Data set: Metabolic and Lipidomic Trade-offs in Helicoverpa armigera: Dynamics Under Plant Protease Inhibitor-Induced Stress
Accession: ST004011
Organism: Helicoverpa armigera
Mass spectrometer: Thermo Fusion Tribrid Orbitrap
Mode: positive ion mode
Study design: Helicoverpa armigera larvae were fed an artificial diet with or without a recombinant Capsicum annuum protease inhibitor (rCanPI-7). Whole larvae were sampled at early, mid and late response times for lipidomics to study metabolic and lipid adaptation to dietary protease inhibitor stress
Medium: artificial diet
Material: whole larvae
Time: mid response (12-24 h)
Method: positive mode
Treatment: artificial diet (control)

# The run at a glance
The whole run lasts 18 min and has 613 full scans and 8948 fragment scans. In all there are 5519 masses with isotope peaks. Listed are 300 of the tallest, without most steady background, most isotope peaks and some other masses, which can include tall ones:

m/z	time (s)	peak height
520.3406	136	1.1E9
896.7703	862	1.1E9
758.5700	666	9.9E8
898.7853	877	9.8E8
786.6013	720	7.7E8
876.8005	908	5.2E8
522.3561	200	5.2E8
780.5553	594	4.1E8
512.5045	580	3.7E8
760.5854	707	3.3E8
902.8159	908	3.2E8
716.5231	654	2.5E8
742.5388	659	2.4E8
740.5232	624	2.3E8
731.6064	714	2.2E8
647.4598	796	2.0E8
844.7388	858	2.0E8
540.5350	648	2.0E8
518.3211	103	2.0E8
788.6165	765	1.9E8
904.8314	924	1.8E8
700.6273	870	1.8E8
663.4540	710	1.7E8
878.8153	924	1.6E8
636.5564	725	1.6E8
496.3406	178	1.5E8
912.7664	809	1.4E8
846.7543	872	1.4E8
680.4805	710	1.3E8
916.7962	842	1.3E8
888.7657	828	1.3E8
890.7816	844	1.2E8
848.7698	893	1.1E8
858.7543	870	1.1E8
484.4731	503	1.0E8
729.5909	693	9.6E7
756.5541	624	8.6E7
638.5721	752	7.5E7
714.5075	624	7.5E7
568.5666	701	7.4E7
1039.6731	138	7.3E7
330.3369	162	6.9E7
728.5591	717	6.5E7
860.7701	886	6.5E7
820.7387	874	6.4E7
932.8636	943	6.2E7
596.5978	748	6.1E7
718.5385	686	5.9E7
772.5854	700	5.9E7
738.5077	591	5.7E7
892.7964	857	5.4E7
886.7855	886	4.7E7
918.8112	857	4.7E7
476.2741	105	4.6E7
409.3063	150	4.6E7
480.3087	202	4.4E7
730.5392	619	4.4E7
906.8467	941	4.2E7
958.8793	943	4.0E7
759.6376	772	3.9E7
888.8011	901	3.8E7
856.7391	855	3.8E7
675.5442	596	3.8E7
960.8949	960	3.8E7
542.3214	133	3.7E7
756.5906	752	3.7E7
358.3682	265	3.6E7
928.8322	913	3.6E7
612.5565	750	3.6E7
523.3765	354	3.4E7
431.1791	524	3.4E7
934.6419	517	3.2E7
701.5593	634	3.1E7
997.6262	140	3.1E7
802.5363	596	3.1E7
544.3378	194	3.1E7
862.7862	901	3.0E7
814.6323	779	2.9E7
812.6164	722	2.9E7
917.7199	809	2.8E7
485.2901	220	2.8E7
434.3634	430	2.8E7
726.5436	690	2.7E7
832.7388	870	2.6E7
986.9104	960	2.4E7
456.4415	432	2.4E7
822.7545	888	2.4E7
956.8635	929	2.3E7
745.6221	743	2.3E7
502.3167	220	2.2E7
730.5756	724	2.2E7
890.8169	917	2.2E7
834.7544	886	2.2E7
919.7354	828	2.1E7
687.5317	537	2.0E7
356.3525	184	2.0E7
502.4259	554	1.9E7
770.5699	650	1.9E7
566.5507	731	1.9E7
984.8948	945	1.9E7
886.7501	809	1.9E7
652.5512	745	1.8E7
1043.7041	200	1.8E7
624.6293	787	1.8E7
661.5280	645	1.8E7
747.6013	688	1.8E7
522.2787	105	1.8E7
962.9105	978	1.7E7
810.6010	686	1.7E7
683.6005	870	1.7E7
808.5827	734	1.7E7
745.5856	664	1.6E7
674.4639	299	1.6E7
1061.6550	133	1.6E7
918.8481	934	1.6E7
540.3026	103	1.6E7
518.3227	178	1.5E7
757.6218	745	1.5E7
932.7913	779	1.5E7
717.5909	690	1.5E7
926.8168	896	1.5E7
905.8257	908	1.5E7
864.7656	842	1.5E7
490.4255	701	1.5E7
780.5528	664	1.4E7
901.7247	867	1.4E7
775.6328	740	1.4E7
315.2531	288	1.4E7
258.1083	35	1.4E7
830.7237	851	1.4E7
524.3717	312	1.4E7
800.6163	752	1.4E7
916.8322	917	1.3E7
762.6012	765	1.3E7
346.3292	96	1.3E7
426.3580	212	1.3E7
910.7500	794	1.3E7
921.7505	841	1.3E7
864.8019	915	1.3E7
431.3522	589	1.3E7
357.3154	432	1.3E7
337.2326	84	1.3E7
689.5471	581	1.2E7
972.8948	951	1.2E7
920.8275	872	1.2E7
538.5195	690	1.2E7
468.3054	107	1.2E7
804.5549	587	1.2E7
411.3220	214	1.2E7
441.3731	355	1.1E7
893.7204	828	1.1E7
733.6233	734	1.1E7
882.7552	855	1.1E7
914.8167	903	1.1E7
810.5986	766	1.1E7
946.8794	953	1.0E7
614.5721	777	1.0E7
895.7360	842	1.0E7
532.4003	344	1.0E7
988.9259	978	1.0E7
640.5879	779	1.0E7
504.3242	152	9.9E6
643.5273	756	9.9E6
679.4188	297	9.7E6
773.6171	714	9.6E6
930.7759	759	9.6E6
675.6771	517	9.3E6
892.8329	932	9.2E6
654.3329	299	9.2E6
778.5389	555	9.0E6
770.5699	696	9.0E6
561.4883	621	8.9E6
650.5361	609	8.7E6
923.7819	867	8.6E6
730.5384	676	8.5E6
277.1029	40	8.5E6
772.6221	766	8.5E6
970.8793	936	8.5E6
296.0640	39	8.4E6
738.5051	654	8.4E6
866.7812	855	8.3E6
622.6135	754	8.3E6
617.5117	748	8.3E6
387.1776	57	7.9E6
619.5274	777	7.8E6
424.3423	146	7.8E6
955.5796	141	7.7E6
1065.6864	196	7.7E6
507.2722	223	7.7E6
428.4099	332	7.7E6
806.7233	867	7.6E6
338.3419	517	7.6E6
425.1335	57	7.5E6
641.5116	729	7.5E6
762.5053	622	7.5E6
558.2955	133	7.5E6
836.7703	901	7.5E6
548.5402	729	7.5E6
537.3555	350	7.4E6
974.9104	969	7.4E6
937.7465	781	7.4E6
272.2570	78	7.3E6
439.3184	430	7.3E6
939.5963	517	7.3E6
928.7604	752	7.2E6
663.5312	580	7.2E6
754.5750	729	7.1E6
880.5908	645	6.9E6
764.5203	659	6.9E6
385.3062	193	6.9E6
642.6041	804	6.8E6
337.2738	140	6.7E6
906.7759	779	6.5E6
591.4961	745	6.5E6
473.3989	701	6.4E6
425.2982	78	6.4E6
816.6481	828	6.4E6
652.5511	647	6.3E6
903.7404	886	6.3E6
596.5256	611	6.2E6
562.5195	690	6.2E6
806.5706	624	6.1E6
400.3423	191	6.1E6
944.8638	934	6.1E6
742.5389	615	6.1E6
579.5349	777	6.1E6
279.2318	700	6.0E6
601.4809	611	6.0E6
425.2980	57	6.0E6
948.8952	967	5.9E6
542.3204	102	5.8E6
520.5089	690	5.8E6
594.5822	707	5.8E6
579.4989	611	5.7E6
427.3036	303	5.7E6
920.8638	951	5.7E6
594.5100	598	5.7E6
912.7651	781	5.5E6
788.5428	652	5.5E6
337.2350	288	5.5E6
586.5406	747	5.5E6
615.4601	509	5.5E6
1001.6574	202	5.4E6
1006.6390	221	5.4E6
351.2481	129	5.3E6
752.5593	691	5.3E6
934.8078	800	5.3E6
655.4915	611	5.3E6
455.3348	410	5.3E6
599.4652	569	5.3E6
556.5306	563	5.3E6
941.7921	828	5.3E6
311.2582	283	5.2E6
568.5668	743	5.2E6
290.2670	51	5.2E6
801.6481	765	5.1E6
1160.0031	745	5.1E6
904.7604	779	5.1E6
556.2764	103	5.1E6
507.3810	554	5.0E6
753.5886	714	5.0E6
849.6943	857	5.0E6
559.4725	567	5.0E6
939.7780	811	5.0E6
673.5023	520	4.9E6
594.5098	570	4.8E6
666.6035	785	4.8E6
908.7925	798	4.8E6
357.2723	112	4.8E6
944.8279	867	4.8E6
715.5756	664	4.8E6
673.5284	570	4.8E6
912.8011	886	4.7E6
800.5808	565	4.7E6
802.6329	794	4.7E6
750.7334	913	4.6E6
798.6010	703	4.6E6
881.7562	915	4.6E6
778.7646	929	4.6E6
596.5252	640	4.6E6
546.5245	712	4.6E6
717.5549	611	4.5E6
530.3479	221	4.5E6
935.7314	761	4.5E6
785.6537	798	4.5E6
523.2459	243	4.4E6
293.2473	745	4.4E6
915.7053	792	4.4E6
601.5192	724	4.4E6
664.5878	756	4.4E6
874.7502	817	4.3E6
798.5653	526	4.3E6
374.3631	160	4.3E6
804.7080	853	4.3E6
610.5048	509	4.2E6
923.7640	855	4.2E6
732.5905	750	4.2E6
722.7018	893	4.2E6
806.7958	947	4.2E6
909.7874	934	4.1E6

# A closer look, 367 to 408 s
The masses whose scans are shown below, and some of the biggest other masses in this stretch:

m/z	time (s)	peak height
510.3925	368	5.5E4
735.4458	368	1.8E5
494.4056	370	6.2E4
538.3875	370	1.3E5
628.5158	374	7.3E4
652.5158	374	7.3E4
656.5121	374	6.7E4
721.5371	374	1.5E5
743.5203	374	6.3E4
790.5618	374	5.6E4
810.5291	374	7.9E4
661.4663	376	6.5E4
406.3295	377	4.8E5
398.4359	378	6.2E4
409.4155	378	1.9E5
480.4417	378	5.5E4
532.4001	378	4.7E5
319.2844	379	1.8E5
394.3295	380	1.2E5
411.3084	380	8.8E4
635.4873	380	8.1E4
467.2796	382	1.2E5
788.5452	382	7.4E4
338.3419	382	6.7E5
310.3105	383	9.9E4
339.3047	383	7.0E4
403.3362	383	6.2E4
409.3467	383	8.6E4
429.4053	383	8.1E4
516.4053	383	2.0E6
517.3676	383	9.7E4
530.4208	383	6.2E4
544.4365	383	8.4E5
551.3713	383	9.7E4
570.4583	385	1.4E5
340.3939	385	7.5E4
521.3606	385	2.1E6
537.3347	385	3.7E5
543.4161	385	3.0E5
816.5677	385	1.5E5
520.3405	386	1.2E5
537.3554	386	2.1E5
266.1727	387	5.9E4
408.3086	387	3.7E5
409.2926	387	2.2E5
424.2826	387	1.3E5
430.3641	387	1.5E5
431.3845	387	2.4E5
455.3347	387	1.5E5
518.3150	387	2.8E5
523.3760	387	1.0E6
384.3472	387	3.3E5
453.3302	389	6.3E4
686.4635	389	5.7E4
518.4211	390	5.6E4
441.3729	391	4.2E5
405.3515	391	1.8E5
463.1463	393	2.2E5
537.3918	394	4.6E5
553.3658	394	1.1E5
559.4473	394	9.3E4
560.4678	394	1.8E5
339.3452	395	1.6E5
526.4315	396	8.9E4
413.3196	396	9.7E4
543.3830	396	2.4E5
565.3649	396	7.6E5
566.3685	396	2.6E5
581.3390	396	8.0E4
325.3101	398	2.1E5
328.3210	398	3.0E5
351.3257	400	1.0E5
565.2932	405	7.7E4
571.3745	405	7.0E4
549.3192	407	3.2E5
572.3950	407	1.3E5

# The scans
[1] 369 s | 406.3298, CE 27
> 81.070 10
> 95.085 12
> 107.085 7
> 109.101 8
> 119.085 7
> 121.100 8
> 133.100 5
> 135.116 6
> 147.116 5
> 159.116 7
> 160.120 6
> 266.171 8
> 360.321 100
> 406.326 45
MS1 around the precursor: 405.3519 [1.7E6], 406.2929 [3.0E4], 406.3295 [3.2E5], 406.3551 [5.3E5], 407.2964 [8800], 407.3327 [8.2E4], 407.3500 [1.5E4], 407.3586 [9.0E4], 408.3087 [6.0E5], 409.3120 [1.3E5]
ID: C23H45NNaO3+; most likely C23H45NO3 as [M+Na]+. No structure assigned. Another ion of the same compound would help confirm this. The spectrum may be mixed.
Peaks:
406.326 = C23H45NNaO3+ precursor
360.321 = C22H43NNaO+ (CH2O2 lost)
266.171 = C13H25NNaO3+
159.116 = C12H15+
147.116 = C11H15+
135.116 = C10H15+
133.100 = C10H13+
121.100 = C9H13+
119.085 = C9H11+
109.101 = C8H13+
107.085 = C8H11+
95.085 = C7H11+
81.070 = C6H9+

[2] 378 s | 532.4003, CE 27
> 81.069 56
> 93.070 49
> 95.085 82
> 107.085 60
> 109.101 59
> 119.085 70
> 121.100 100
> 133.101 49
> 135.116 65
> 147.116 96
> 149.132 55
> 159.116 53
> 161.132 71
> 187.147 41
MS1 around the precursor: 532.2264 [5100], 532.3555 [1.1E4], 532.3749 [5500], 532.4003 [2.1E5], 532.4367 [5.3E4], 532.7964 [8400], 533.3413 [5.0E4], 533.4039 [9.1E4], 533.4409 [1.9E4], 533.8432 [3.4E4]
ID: C32H54NO5+; most likely C32H50O5 as [M+NH4]+. No structure assigned.
Peaks:
187.147 = C14H19+
161.132 = C12H17+
159.116 = C12H15+
149.132 = C11H17+
147.116 = C11H15+
135.116 = C10H15+
133.101 = C10H13+
121.100 = C9H13+
119.085 = C9H11+
109.101 = C8H13+
107.085 = C8H11+
95.085 = C7H11+
93.070 = C7H9+
81.069 = C6H9+

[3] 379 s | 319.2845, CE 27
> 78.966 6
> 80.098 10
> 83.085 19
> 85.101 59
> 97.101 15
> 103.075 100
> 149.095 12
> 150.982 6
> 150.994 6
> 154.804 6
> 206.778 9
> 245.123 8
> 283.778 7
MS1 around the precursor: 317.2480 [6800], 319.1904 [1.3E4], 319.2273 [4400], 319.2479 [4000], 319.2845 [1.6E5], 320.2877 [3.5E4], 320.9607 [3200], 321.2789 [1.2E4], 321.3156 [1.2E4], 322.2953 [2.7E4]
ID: C18H39O4+; most likely C18H38O4 as [M+H]+. No structure assigned. Likely class: Organooxygen compounds.
Chance of each structure for C18H38O4 [M+H]+:
1-[2-[2-(2-methoxyethoxy)ethoxy]ethoxy]undecane, CCCCCCCCCCCOCCOCCOCCOC 0.11
other 0.89
Peaks:
103.075 = C5H11O2+
97.101 = C7H13+
85.101 = C6H13+
83.085 = C6H11+

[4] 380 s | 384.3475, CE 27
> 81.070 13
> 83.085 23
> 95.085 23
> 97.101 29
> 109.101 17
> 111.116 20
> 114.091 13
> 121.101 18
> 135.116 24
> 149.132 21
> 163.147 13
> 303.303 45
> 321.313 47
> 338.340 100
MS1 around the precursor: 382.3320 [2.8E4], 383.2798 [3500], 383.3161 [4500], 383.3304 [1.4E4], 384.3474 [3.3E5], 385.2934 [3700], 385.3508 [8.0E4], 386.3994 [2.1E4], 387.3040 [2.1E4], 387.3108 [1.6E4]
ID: C23H46NO3+; most likely C23H45NO3 as [M+H]+. No structure assigned.
Chance of each structure for C23H45NO3 [M+H]+:
23-amino-23-oxotricosanoic acid, NC(=O)CCCCCCCCCCCCCCCCCCCCCC(=O)O 0.13
other 0.87
Peaks:
338.340 = C22H44NO+ (CH2O2 lost)
321.313 = C22H41O+ (CH5NO2 lost)
303.303 = C22H39+
163.147 = C12H19+
149.132 = C11H17+
135.116 = C10H15+
121.101 = C9H13+
114.091 = C6H12NO+
111.116 = C8H15+
109.101 = C8H13+
97.101 = C7H13+
95.085 = C7H11+
83.085 = C6H11+
81.070 = C6H9+

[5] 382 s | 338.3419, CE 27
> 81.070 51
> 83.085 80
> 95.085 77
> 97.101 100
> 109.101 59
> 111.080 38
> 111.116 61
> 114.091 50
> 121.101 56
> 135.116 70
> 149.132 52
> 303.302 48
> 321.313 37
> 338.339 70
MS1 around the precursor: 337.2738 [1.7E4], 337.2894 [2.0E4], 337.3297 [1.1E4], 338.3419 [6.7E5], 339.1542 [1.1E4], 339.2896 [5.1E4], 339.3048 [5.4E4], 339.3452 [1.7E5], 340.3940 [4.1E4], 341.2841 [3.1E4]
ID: The ion is C22H44NO+. Likely class: Fatty Acyls. May be an in-source fragment.
Peaks:
338.339 = C22H44NO+ precursor
321.313 = C22H41O+ (NH3 lost)
303.302 = C22H39+ (H2O + NH3 lost)
149.132 = C11H17+
135.116 = C10H15+
121.101 = C9H13+
114.091 = C6H12NO+
111.116 = C8H15+
111.080 = C7H11O+
109.101 = C8H13+
97.101 = C7H13+
95.085 = C7H11+
83.085 = C6H11+
81.070 = C6H9+

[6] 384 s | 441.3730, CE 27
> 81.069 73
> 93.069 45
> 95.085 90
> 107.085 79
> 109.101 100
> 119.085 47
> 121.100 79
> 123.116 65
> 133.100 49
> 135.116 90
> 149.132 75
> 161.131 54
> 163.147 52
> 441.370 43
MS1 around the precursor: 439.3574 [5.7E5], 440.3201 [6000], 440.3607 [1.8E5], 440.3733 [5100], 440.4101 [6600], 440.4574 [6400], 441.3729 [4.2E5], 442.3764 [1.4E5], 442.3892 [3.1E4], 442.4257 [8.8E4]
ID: The ion is C30H49O2+. Likely class: Prenol lipids.
Peaks:
441.370 = C30H49O2+ precursor
163.147 = C12H19+
161.131 = C12H17+
149.132 = C11H17+
135.116 = C10H15+
133.100 = C10H13+
123.116 = C9H15+
121.100 = C9H13+
119.085 = C9H11+
109.101 = C8H13+
107.085 = C8H11+
95.085 = C7H11+
93.069 = C7H9+
81.069 = C6H9+

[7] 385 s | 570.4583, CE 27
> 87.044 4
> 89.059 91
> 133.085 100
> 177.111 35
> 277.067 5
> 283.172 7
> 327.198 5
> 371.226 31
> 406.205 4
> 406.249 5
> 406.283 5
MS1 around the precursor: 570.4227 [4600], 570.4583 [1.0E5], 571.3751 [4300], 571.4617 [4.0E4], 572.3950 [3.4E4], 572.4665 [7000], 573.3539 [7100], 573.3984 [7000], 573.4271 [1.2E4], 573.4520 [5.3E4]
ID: C29H64NO9+; most likely C29H60O9 as [M+NH4]+. No structure assigned. Likely class: Organooxygen compounds.
Chance of each structure for C29H60O9 [M+NH4]+:
CCCCCCCCCCCC(C)OCCOCCOCCOCCOCCOCCOCCOCCO 0.26
CCCCCCCCCCCCCOCCOCCOCCOCCOCCOCCOCCOCCO 0.14
CCCCCCCCCCC(CC)OCCOCCOCCOCCOCCOCCOCCOCCO (in silico) 0.04
CCCCCCC(CCCCCC)OCCOCCOCCOCCOCCOCCOCCOCCO (in silico) 0.03
other 0.53
Peaks:
371.226 = C16H35O9+
177.111 = C8H17O4+
133.085 = C6H13O3+
89.059 = C4H9O2+
87.044 = C4H7O2+

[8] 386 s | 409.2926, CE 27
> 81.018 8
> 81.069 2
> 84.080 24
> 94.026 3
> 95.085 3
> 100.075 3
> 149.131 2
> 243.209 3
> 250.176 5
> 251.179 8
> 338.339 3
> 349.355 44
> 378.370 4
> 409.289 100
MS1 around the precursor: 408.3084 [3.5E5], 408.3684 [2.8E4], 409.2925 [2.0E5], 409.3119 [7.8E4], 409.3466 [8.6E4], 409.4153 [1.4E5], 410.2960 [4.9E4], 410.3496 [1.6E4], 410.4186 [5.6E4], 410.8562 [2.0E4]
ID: Low-mass fragments fit 149.131 C11H17+, 100.075 C5H10NO+, 95.085 C7H11+, 84.080 C5H10N+, 81.069 C6H9+. The spectrum may be mixed.

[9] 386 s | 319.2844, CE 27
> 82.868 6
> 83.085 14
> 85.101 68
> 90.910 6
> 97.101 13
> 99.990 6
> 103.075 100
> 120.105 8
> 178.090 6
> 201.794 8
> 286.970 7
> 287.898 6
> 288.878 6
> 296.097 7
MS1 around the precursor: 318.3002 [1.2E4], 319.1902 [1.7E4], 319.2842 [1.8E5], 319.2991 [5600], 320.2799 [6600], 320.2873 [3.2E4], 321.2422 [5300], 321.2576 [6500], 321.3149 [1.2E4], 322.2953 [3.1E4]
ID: C18H39O4+; most likely C18H38O4 as [M+H]+. No structure assigned. Likely class: Organooxygen compounds.
Chance of each structure for C18H38O4 [M+H]+:
1-[2-[2-(2-methoxyethoxy)ethoxy]ethoxy]undecane, CCCCCCCCCCCOCCOCCOCCOC 0.11
other 0.89
Peaks:
103.075 = C5H11O2+
97.101 = C7H13+
85.101 = C6H13+
83.085 = C6H11+

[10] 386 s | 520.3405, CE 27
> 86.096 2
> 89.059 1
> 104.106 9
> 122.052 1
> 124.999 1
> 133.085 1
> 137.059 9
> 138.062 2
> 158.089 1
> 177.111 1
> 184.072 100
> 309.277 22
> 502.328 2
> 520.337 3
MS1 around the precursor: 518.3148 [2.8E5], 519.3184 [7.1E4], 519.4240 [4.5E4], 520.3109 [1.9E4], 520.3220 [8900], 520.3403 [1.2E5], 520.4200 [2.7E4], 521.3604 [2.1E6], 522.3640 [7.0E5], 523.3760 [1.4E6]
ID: Level 3: LPC 18:2 | C26H50NO7P | [M+H]+. The chain is known only by its carbons and double bonds.
Peaks:
520.337 = C26H51NO7P+ precursor
309.277 = C20H37O2+
184.072 = C5H15NO4P+
137.059 = C8H9O2+
104.106 = C5H14NO+

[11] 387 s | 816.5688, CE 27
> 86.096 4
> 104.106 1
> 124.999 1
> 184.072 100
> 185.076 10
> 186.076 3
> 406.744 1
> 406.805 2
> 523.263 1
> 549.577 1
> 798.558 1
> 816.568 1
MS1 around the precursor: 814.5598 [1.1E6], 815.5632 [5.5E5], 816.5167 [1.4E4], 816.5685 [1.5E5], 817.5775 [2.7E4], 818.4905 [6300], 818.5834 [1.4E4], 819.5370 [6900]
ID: Best ion formula, uncertain: C44H81NO10P+. The selected precursor is its M+2 isotope peak.

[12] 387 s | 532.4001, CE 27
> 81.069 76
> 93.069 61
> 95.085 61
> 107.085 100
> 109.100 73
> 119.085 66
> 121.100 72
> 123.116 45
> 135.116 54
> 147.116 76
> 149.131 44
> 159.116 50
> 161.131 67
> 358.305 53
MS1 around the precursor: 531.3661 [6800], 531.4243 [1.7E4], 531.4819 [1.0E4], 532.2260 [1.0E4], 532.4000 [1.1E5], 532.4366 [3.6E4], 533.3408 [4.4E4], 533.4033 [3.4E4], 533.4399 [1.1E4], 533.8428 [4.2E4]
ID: The ion is C32H54NO5+.
Peaks:
161.131 = C12H17+
159.116 = C12H15+
149.131 = C11H17+
147.116 = C11H15+
135.116 = C10H15+
123.116 = C9H15+
121.100 = C9H13+
119.085 = C9H11+
109.100 = C8H13+
107.085 = C8H11+
95.085 = C7H11+
93.069 = C7H9+
81.069 = C6H9+

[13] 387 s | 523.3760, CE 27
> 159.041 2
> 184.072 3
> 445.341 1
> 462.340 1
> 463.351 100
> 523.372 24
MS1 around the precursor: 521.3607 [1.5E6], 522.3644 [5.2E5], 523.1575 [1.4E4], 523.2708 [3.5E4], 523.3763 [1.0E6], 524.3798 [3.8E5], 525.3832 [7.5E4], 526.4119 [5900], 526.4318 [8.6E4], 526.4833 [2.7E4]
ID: C32H52NaO4+; most likely C32H52O4 as [M+Na]+. No structure assigned.
Peaks:
523.372 = C32H52NaO4+ precursor
463.351 = C30H48NaO2+ (C2H4O2 lost)

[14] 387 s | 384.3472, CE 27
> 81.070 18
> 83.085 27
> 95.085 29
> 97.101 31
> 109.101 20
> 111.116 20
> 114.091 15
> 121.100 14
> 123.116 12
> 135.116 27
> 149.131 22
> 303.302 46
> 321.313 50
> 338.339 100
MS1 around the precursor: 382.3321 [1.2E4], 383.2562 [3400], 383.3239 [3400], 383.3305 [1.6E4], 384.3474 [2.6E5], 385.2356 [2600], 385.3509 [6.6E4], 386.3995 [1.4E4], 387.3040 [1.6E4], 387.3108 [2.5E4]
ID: C23H46NO3+; most likely C23H45NO3 as [M+H]+. No structure assigned.
Chance of each structure for C23H45NO3 [M+H]+:
23-amino-23-oxotricosanoic acid, NC(=O)CCCCCCCCCCCCCCCCCCCCCC(=O)O 0.13
other 0.87
Peaks:
338.339 = C22H44NO+ (CH2O2 lost)
321.313 = C22H41O+ (CH5NO2 lost)
303.302 = C22H39+
149.131 = C11H17+
135.116 = C10H15+
123.116 = C9H15+
121.100 = C9H13+
114.091 = C6H12NO+
111.116 = C8H15+
109.101 = C8H13+
97.101 = C7H13+
95.085 = C7H11+
83.085 = C6H11+
81.070 = C6H9+

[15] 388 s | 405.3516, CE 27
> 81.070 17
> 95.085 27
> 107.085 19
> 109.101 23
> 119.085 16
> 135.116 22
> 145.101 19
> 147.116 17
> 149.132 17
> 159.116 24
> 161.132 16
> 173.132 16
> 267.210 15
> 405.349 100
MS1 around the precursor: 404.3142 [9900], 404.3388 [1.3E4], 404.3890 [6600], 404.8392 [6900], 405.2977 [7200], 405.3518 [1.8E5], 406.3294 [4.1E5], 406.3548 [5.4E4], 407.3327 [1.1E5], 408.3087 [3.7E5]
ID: The ion is C30H45+.
Chance of each structure for C30H48O2 [M+H-2H2O]+:
Ganodermadiol, CC(=CCCC(C)C1CCC2(C)C3=CCC4C(C)(CCC(O)C4(C)C)C3=CCC12C)CO 0.11
other 0.89
Peaks:
405.349 = C30H45+ precursor
267.210 = C20H27+
173.132 = C13H17+
161.132 = C12H17+
159.116 = C12H15+
149.132 = C11H17+
147.116 = C11H15+
145.101 = C11H13+
135.116 = C10H15+
119.085 = C9H11+
109.101 = C8H13+
107.085 = C8H11+
95.085 = C7H11+
81.070 = C6H9+

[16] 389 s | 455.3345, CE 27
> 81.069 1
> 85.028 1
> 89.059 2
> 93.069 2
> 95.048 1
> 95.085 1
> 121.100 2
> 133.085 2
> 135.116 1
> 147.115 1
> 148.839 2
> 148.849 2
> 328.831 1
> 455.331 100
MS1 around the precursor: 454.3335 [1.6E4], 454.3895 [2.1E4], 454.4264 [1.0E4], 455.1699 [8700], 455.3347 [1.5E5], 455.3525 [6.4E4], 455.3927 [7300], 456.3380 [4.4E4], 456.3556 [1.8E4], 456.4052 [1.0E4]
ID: C24H48NaO6+; most likely C24H48O6 as [M+Na]+. No structure assigned. This spectrum alone may not be enough to confirm it.
Peaks:
455.331 = C24H48NaO6+ precursor
147.115 = C11H15+
135.116 = C10H15+
121.100 = C9H13+
95.085 = C7H11+
95.048 = C6H7O+
93.069 = C7H9+
85.028 = C4H5O2+
81.069 = C6H9+

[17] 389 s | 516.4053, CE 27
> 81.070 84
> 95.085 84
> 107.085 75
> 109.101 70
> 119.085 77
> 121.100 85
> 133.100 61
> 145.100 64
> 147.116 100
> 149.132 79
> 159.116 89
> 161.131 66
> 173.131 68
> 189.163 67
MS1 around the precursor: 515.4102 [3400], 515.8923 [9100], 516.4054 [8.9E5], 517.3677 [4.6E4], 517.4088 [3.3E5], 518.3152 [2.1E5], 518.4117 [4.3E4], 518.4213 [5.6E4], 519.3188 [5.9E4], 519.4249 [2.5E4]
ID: C32H54NO4+; most likely C32H50O4 as [M+NH4]+. No structure assigned.
Peaks:
189.163 = C14H21+
173.131 = C13H17+
161.131 = C12H17+
159.116 = C12H15+
149.132 = C11H17+
147.116 = C11H15+
145.100 = C11H13+
133.100 = C10H13+
121.100 = C9H13+
119.085 = C9H11+
109.101 = C8H13+
107.085 = C8H11+
95.085 = C7H11+
81.070 = C6H9+

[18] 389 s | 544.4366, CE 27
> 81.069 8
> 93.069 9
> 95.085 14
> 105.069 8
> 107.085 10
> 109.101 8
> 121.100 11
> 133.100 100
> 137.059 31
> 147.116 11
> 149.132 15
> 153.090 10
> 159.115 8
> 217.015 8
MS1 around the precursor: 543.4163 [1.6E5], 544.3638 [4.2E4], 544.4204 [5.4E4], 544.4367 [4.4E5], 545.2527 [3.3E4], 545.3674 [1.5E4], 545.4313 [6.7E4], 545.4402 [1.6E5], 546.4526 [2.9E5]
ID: Best ion formula, uncertain: C34H58NO4+.
Peaks:
159.115 = C12H15+
153.090 = C9H13O2+
149.132 = C11H17+
147.116 = C11H15+
137.059 = C8H9O2+
133.100 = C10H13+
121.100 = C9H13+
109.101 = C8H13+
107.085 = C8H11+
105.069 = C8H9+
95.085 = C7H11+
93.069 = C7H9+
81.069 = C6H9+

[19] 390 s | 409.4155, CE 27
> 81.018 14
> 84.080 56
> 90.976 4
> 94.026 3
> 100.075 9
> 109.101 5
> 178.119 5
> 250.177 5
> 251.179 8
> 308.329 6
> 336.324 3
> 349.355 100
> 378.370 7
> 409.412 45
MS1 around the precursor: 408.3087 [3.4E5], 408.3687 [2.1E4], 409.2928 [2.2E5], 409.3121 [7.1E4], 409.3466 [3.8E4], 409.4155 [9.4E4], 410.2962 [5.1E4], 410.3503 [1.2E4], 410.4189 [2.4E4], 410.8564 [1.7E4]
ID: The ion is C26H53N2O+.
Peaks:
409.412 = C26H53N2O+ precursor
378.370 = C25H48NO+ (CH5N lost)
349.355 = C23H45N2+ (C3H8O lost)
308.329 = C21H42N+
109.101 = C8H13+
100.075 = C5H10NO+
84.080 = C5H10N+

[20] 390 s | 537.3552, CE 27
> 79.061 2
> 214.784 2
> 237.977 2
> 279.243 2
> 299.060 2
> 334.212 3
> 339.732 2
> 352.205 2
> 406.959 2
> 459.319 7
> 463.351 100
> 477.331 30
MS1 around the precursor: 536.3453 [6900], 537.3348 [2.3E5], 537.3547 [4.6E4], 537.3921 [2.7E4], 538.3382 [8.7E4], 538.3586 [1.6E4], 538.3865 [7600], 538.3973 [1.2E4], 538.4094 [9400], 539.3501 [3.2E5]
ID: The ion is C32H50NaO5+. Another ion of the same compound would help confirm this.
Peaks:
477.331 = C30H46NaO3+ (C2H4O2 lost)
463.351 = C30H48NaO2+ (C2H2O3 lost)

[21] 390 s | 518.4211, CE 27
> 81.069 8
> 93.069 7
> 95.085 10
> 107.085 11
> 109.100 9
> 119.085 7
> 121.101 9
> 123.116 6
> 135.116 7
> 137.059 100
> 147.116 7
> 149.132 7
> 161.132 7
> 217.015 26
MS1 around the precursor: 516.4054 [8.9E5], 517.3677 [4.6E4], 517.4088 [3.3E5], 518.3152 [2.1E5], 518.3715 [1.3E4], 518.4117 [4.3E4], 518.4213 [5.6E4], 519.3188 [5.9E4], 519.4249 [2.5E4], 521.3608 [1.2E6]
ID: C32H56NO4+; most likely C32H52O4 as [M+NH4]+. No structure assigned.
Peaks:
161.132 = C12H17+
149.132 = C11H17+
147.116 = C11H15+
137.059 = C8H9O2+
135.116 = C10H15+
123.116 = C9H15+
121.101 = C9H13+
119.085 = C9H11+
109.100 = C8H13+
107.085 = C8H11+
95.085 = C7H11+
93.069 = C7H9+
81.069 = C6H9+

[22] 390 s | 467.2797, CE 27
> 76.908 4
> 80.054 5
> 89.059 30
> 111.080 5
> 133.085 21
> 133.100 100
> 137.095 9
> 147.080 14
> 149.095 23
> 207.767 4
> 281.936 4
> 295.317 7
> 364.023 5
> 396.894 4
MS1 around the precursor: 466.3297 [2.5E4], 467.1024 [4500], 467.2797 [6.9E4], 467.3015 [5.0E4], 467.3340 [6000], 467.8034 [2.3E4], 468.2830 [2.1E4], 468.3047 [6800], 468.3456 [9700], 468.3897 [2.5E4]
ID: Best ion formula, uncertain: C29H39O5+. Likely class: Benzene and substituted derivatives. The spectrum may be mixed.
Peaks:
149.095 = C10H13O+
147.080 = C10H11O+
137.095 = C9H13O+
133.100 = C10H13+
111.080 = C7H11O+

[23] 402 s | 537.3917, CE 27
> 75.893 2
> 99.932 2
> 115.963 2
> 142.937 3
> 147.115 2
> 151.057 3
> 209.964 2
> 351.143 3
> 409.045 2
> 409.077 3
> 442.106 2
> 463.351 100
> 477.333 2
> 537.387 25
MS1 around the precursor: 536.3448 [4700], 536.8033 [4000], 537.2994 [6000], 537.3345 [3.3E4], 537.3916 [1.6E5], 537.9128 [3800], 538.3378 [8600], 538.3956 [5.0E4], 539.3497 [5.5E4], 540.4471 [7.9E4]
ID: C33H54NaO4+; most likely C33H54O4 as [M+Na]+. No structure assigned. Likely class: Prenol lipids. Another ion of the same compound would help confirm this.
Peaks:
537.387 = C33H54NaO4+ precursor
463.351 = C30H48NaO2+ (C3H6O2 lost)

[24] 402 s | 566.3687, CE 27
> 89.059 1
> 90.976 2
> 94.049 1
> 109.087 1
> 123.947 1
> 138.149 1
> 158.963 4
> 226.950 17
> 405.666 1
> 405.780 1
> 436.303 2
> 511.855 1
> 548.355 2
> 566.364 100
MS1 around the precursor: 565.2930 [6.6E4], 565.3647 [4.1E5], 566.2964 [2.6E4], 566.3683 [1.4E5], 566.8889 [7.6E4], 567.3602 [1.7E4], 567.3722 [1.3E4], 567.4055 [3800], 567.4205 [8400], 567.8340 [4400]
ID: Losses from the precursor: H2O to 548.355. Low-mass fragments fit 89.059 C4H9O2+.

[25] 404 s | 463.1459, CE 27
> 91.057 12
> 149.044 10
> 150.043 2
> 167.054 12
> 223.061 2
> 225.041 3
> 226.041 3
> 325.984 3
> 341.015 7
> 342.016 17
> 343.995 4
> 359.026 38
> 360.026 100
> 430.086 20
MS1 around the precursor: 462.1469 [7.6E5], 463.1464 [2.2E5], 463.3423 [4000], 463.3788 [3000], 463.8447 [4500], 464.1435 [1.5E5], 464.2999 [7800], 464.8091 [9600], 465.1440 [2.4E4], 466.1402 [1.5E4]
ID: Likely siloxane background ion. A better scan would help confirm this.

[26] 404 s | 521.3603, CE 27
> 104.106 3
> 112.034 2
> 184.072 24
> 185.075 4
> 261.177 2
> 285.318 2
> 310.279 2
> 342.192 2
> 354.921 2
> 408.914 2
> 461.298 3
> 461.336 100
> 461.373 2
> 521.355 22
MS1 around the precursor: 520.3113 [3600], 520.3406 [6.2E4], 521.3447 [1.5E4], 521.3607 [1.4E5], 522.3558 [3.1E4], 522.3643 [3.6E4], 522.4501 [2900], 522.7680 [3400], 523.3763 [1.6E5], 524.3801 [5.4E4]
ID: This mass peaks at the same time as that of scan 17, and the two masses fit one molecule, C32H50O4, as [M+NH4]+ there and [M+Na]+ here. So this ion is probably C32H50NaO4+.
Peaks:
521.355 = C32H50NaO4+ precursor
461.336 = C30H46NaO2+ (C2H4O2 lost)

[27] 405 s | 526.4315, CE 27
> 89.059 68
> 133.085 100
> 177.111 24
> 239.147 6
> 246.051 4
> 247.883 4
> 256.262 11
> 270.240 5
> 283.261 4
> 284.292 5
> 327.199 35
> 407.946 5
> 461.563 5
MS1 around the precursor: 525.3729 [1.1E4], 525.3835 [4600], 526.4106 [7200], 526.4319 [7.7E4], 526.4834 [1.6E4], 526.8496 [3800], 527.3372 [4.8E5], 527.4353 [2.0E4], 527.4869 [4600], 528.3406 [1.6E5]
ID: C27H60NO8+; most likely C27H56O8 as [M+NH4]+. No structure assigned. Likely class: Organooxygen compounds.
Chance of each structure for C27H56O8 [M+NH4]+:
CCCCCCCCCCCCCOCCOCCOCCOCCOCCOCCOCCO 0.19
CCCCCCCCCCCC(C)OCCOCCOCCOCCOCCOCCOCCO (in silico) 0.10
other 0.71
Peaks:
327.199 = C14H31O8+
284.292 = C18H38NO+
283.261 = C18H35O2+
270.240 = C16H32NO2+
256.262 = C16H34NO+
239.147 = C10H23O6+

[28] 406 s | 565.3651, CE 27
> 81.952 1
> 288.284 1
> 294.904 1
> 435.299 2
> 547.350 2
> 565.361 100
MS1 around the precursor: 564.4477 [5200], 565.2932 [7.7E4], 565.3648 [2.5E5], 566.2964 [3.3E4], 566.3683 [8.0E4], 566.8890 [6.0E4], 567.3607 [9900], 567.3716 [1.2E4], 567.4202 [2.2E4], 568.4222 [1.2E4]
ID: C29H54N2NaO5S+; most likely C29H54N2O5S as [M+Na]+. No structure assigned. Likely class: Fatty Acyls. Another ion of the same compound would help confirm this.
Peaks:
565.361 = C29H54N2NaO5S+ precursor
547.350 = C29H52N2NaO4S+ (H2O lost)
435.299 = C23H44N2NaO2S+

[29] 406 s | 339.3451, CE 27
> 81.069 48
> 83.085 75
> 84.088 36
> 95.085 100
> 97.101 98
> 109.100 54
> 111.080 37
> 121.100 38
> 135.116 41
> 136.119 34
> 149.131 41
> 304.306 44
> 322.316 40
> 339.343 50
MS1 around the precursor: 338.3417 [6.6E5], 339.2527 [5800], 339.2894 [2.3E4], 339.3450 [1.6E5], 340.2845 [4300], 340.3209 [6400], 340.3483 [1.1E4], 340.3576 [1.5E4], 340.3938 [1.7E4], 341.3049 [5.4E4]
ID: A weak lead: FA 22:1 amide, C22H43NO, [M+H]+. The selected precursor is its M+1 isotope peak.

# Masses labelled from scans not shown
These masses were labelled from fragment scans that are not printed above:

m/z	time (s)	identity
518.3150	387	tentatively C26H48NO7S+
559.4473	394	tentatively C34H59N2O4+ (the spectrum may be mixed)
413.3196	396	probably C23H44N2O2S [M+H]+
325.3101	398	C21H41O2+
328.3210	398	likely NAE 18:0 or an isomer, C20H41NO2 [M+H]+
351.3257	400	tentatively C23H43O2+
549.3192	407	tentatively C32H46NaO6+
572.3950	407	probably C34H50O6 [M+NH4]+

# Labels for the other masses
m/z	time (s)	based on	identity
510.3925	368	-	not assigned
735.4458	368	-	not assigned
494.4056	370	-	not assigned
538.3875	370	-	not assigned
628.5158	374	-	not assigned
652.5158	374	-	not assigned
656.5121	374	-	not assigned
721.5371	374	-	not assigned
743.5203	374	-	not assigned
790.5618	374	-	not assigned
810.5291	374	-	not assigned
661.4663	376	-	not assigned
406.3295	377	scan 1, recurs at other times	probably C23H45NO3 [M+Na]+ (the spectrum may be mixed) (perhaps background, or a peak's tail)
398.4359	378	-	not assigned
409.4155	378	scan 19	C26H53N2O+
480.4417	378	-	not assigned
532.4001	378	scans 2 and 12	probably C32H50O5 [M+NH4]+
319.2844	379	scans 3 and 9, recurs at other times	probably C18H38O4 [M+H]+ (perhaps background, or a peak's tail)
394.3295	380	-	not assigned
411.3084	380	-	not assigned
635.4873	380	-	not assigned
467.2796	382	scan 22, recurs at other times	tentatively C29H39O5+ (the spectrum may be mixed) (perhaps background, or a peak's tail)
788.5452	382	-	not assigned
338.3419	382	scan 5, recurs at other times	C22H44NO+ (perhaps background, or a peak's tail)
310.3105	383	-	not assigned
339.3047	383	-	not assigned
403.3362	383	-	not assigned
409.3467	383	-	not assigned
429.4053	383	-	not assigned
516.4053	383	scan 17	probably C32H50O4 [M+NH4]+
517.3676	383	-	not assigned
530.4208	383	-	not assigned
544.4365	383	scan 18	tentatively C34H58NO4+
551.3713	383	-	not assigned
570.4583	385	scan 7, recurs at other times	probably C29H60O9 [M+NH4]+ (perhaps background, or a peak's tail)
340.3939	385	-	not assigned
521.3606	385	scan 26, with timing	probably [M+Na]+ of the molecule that gives 516.4053 (C32H50O4)
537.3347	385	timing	probably [M+K]+ of the molecule that gives 516.4053 (C32H50O4)
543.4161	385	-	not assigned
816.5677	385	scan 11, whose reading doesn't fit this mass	not assigned
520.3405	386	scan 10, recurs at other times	LPC 18:2, C26H50NO7P [M+H]+ (perhaps background, or a peak's tail)
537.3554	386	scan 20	probably C32H50NaO5+
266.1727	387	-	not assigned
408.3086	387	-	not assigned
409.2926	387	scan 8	not assigned
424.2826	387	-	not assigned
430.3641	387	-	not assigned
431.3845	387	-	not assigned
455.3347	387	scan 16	probably C24H48O6 [M+Na]+
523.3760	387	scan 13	probably C32H52O4 [M+Na]+
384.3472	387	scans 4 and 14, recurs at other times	probably C23H45NO3 [M+H]+ (perhaps background, or a peak's tail)
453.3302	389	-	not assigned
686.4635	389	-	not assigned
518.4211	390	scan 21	probably C32H52O4 [M+NH4]+
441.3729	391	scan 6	C30H49O2+
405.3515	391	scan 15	C30H45+
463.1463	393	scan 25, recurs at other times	probably a siloxane background ion (perhaps background, or a peak's tail)
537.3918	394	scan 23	probably C33H54O4 [M+Na]+
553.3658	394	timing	probably [M+K]+ of the molecule that gives 537.3918 (C33H54O4)
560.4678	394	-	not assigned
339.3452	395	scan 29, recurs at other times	perhaps an isotope peak of C22H44NO+ (perhaps background, or a peak's tail)
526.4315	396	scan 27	probably C27H56O8 [M+NH4]+
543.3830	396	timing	probably [M+H]+ of the molecule that gives 565.3649 (C29H54N2O5S)
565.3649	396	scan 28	probably C29H54N2O5S [M+Na]+
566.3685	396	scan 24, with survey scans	probably an isotope peak of 565.3649
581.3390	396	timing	probably [M+K]+ of the molecule that gives 565.3649 (C29H54N2O5S)
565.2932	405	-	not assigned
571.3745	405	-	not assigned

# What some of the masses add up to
- At 383 s, 3 masses probably come from one molecule, C32H50O4: 516.4053 [M+NH4]+, 521.3606 [M+Na]+ and 537.3347 [M+K]+.
- At 394 s, 2 masses probably come from one molecule, C33H54O4: 537.3918 [M+Na]+ and 553.3658 [M+K]+.
- At 396 s, 3 masses probably come from one molecule, C29H54N2O5S: 565.3649 [M+Na]+, 543.3830 [M+H]+ and 581.3390 [M+K]+.